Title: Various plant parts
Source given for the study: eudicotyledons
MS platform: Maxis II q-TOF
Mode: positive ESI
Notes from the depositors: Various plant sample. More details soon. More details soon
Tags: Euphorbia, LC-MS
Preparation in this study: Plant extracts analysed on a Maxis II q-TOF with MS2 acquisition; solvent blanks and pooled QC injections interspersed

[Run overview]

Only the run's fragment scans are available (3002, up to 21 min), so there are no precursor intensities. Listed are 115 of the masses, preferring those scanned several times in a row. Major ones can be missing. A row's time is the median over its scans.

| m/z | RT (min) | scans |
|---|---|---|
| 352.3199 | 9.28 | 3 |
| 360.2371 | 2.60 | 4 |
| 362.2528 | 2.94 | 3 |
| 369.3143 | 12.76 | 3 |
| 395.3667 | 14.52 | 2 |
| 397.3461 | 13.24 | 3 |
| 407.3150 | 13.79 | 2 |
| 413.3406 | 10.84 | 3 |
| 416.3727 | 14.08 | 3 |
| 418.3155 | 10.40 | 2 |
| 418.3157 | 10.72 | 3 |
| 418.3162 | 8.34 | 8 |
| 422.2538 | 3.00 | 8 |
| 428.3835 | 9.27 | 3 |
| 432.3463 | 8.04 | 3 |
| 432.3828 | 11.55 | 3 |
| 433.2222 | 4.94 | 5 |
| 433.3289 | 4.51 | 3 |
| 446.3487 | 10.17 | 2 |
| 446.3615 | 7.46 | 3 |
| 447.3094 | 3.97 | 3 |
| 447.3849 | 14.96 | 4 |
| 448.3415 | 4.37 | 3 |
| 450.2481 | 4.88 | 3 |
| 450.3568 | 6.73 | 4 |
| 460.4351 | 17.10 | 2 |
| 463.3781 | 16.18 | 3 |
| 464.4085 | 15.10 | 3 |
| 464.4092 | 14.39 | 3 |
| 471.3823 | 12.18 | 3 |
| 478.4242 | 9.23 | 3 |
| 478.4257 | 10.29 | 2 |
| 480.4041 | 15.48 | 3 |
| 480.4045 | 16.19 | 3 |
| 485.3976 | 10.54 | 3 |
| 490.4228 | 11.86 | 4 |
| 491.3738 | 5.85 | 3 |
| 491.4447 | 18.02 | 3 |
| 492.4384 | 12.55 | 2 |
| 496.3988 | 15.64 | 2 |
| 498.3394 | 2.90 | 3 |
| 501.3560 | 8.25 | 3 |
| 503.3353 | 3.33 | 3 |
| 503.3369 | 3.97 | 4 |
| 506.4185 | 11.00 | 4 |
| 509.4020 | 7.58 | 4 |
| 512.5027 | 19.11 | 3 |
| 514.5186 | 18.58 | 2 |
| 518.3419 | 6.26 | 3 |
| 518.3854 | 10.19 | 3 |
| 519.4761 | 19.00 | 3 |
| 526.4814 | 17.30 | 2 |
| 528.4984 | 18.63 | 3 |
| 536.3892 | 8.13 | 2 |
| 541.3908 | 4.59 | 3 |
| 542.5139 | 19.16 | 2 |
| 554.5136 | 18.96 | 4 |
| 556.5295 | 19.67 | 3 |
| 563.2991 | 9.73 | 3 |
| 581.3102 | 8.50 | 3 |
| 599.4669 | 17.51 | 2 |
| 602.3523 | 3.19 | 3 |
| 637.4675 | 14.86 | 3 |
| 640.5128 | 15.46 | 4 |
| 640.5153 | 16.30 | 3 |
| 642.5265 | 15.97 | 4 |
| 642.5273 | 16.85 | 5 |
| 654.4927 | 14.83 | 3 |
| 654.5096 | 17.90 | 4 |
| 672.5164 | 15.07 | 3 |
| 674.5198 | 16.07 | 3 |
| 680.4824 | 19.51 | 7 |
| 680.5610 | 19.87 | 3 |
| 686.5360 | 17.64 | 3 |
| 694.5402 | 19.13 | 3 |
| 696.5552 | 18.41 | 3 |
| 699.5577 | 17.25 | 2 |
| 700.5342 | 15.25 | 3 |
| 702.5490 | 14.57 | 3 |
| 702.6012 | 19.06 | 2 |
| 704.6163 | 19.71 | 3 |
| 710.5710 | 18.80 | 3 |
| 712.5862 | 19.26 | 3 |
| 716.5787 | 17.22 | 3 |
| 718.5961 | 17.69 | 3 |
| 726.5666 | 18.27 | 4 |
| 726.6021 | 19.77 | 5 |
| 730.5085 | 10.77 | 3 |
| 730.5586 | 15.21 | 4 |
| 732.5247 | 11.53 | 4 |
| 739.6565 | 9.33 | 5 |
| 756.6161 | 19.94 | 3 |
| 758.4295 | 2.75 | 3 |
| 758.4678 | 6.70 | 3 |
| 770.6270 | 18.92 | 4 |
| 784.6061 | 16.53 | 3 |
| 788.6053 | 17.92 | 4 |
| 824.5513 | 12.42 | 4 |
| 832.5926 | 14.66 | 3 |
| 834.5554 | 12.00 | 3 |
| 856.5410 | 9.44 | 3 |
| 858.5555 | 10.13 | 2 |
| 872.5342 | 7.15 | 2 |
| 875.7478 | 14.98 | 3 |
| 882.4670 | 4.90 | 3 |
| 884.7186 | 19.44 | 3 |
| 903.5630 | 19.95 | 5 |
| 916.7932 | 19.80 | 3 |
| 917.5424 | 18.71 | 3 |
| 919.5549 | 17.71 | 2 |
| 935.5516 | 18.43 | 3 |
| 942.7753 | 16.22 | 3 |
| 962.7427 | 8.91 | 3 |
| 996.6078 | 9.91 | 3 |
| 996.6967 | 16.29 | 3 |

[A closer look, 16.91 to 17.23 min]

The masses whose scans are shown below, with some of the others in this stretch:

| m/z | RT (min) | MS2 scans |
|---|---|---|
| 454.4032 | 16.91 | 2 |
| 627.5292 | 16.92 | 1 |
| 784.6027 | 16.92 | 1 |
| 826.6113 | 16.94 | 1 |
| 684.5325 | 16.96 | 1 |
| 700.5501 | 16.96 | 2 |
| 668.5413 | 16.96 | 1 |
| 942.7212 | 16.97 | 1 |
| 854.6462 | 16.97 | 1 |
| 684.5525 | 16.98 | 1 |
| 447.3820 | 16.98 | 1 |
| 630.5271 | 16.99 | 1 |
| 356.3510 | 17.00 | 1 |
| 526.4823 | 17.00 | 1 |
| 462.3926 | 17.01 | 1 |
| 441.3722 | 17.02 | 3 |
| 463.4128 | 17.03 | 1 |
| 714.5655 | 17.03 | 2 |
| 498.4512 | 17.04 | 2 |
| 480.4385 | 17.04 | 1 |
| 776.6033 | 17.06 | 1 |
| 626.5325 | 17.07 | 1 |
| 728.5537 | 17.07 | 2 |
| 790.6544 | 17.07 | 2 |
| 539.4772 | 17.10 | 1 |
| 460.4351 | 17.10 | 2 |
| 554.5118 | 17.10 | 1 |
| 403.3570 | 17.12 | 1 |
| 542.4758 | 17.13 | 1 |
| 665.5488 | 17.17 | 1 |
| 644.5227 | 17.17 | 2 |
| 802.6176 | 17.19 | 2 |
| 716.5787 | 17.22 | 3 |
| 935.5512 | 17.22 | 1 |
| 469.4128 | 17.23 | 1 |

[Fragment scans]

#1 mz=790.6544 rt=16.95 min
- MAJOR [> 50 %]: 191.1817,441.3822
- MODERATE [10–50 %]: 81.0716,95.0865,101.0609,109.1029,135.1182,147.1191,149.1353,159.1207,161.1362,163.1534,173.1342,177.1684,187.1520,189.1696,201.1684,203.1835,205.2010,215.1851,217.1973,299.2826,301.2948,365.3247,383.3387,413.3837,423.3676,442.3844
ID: Fragment formulas: 101.0609 C5H9O2+, 95.0865 C7H11+. Best ion formula, uncertain: C48H88NO7+.

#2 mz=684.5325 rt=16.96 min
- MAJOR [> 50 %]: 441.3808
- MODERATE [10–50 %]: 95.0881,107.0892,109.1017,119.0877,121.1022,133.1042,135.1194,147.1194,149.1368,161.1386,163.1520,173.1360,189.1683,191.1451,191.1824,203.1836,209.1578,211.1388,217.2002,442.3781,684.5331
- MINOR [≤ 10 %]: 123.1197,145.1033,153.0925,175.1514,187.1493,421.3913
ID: Small ions: 109.1017 C8H13+.

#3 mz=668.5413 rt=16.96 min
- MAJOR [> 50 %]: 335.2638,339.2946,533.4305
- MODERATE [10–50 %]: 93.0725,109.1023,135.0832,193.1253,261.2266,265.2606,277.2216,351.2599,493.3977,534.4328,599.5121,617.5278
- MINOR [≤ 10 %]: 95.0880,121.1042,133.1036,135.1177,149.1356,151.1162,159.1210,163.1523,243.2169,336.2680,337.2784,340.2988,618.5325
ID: Best ion formula, uncertain: C39H74NO7+. A better scan would help confirm this.

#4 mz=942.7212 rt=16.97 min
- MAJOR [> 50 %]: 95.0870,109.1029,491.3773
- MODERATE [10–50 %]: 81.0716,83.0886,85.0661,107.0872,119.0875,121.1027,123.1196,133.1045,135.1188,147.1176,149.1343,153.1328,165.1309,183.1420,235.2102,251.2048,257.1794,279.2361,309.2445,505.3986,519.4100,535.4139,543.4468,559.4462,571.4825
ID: Small ions: 107.0872 C8H11+, 95.0870 C7H11+.

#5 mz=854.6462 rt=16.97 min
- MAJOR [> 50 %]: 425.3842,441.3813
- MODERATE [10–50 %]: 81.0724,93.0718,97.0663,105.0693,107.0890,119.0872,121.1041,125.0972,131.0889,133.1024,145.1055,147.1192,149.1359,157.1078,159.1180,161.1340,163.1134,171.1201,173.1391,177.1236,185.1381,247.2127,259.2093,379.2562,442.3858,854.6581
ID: Small ions: 97.0663 C6H9O+.

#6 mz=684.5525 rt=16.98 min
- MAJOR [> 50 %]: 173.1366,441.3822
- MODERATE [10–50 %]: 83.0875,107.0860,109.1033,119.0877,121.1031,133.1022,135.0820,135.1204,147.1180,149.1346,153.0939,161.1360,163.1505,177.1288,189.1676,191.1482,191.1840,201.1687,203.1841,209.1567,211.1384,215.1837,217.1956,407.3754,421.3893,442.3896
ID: Small ions: 107.0860 C8H11+.

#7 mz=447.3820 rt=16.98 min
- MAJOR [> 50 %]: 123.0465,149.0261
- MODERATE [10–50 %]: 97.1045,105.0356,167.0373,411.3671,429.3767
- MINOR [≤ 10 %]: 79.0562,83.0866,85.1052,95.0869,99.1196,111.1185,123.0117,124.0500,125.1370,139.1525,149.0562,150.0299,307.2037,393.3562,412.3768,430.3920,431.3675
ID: Best ion formula, uncertain: C29H51O3+. This ion alone may not settle the call. Much of the strong signal is not assigned to this ion.

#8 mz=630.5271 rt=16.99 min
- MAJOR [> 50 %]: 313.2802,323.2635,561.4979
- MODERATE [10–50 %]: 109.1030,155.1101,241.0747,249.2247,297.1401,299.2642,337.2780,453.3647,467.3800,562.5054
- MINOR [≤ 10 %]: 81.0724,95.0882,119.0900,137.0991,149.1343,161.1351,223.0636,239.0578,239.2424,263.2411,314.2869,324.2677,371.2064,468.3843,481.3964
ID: Ion formula C36H72NO7+; adduct and structure open. A better scan would help confirm this.

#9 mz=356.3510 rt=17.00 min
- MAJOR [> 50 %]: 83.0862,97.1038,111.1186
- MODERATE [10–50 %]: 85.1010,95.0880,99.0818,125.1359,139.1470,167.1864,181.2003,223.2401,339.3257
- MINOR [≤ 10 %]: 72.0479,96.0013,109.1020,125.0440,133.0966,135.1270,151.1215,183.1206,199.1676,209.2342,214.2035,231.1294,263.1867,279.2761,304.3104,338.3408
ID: Mass differences fit NH3 to 339.3257. Assigned product ions: 339.3257 C22H43O2+, 139.1470 C10H19+, 99.0818 C6H11O+, 83.0862 C6H11+. Ion formula C22H46NO2+; adduct and structure open. Much of the strong signal is not assigned to this ion.

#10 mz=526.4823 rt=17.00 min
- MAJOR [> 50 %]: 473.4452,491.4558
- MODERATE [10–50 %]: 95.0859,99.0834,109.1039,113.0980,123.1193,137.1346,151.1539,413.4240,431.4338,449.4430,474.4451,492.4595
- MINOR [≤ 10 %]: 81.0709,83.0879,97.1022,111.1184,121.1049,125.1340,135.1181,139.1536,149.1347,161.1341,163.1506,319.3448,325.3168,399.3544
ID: Assigned product ions: 474.4451 C28H60NO4+, 125.1340 C9H17+, 111.1184 C8H15+, 97.1022 C7H13+, 95.0859 C7H11+, 81.0709 C6H9+. Best ion formula, uncertain: C32H64NO4+. Much of the strong signal is not assigned to this ion.

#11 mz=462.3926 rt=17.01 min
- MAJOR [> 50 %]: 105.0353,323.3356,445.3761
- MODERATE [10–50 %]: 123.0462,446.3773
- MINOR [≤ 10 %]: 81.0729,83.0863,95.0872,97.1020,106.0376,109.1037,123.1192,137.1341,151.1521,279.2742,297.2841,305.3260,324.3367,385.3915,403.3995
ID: Best ion formula, uncertain: C29H52NO3+. A better scan would help confirm this. Much of the strong signal is not assigned to this ion.

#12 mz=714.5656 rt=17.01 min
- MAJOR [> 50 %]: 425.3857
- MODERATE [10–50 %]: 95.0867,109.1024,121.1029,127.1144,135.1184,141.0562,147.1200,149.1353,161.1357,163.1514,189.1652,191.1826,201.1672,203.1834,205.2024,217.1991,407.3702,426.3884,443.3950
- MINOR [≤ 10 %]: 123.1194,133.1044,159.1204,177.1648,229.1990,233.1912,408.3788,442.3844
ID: Small ions: 109.1024 C8H13+, 95.0867 C7H11+.

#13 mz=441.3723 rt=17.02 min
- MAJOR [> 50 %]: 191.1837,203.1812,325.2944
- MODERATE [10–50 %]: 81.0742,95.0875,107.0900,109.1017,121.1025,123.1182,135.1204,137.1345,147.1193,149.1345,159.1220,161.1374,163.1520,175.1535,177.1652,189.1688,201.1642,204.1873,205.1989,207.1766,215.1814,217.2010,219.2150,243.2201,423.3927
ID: Small ions: 109.1017 C8H13+.

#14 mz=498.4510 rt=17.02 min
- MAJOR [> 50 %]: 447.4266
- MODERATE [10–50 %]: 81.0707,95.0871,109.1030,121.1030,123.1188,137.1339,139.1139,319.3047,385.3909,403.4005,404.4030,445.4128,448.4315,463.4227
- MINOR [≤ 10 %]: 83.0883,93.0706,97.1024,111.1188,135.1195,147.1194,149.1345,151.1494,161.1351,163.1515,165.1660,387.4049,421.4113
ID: Ion formula C30H60NO4+; adduct and structure open.

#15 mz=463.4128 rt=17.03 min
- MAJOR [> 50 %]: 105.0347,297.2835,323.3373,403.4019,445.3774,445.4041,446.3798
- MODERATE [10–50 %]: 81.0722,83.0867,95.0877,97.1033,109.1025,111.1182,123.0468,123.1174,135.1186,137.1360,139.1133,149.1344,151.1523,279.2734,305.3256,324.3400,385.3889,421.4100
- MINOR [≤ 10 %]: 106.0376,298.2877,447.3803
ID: Mass differences fit H2O to 445.4041. Small ions: 139.1133 C9H15O+, 111.1182 C8H15+, 109.1025 C8H13+, 83.0867 C6H11+. Candidate ion formulas, none certain: C25H55N2O5+ 0.11.

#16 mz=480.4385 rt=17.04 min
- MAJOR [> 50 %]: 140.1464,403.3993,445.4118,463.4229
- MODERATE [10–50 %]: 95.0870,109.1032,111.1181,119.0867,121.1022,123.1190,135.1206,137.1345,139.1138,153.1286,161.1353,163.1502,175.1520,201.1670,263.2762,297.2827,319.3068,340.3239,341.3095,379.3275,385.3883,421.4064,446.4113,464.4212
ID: Small ions: 111.1181 C8H15+, 95.0870 C7H11+.

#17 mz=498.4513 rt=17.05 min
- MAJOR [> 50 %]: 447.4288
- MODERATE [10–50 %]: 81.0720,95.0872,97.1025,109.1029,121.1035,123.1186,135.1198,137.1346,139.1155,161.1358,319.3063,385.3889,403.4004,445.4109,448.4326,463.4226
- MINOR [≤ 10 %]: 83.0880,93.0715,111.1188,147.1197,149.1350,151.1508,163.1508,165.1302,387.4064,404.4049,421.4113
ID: Fragment formulas: 97.1025 C7H13+, 95.0872 C7H11+. Ion formula C30H60NO4+; adduct and structure open.

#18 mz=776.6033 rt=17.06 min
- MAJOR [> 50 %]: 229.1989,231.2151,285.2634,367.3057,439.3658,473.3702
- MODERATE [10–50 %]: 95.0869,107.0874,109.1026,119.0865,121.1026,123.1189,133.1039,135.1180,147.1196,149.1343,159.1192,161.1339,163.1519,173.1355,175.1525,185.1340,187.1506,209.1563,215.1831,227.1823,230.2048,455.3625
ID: Small ions: 109.1026 C8H13+, 95.0869 C7H11+.

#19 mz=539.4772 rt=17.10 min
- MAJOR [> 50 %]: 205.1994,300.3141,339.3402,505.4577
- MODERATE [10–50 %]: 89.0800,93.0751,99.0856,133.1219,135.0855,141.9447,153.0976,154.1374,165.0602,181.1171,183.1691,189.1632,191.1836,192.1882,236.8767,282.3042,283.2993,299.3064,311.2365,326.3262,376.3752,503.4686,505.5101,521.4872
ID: Ion formula C32H63N2O4+; adduct and structure open. This ion alone may not settle the call.

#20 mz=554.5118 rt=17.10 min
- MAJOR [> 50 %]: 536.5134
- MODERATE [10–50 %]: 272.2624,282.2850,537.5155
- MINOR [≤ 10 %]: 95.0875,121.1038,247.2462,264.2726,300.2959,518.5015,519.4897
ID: Best ion formula, uncertain: C34H68NO4+. A better scan would help confirm this. Much of the strong signal is not assigned to this ion.

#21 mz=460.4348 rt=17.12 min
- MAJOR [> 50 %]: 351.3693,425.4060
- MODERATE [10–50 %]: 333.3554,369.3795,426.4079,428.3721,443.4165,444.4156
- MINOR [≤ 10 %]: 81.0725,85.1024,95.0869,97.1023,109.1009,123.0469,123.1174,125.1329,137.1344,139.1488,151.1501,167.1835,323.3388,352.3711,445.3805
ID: Small ions: 97.1023 C7H13+, 95.0869 C7H11+, 85.1024 C6H13+.

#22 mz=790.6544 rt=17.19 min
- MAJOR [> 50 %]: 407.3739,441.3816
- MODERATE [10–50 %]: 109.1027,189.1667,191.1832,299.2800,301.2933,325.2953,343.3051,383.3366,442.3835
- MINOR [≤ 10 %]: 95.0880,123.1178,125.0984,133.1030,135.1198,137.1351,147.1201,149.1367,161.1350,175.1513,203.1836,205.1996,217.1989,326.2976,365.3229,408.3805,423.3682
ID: Small ions: 109.1027 C8H13+.

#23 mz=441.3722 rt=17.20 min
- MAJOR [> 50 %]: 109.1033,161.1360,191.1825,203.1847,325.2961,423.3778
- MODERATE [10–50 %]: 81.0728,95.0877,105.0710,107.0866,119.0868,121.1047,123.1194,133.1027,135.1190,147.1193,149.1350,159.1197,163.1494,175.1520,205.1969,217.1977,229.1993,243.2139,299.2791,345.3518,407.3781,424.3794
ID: Small ions: 107.0866 C8H11+.

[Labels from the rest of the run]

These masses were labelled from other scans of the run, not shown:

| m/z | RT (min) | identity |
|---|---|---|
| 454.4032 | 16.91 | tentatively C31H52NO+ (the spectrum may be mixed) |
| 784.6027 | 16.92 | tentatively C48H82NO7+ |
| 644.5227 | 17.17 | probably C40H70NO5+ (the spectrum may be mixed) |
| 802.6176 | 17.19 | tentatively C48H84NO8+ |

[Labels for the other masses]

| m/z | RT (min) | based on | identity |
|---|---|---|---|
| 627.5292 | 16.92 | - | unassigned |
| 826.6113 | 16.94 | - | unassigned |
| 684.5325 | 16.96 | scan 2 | unassigned |
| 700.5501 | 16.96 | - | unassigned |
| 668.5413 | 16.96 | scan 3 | tentatively C39H74NO7+ |
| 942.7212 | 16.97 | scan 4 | unassigned |
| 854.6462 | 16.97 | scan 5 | unassigned |
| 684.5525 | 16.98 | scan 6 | unassigned |
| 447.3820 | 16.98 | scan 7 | tentatively C29H51O3+ (the spectrum may be mixed) |
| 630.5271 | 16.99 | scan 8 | probably C36H72NO7+ |
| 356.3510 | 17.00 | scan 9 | probably C22H46NO2+ (the spectrum may be mixed) |
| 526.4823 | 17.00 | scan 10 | tentatively C32H64NO4+ (the spectrum may be mixed) |
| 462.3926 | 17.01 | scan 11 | tentatively C29H52NO3+ (the spectrum may be mixed) |
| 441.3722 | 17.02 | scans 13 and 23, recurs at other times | unassigned (perhaps background, or a peak's tail) |
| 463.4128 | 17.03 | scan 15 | unassigned |
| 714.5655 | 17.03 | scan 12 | unassigned |
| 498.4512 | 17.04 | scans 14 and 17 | probably C30H60NO4+ |
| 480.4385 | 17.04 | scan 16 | unassigned |
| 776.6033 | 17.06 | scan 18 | unassigned |
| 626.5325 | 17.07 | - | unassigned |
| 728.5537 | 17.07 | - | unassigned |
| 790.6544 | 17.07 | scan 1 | tentatively C48H88NO7+ |
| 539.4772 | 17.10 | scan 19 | probably C32H63N2O4+ |
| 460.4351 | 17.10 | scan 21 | unassigned |
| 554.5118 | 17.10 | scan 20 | tentatively C34H68NO4+ (the spectrum may be mixed) |
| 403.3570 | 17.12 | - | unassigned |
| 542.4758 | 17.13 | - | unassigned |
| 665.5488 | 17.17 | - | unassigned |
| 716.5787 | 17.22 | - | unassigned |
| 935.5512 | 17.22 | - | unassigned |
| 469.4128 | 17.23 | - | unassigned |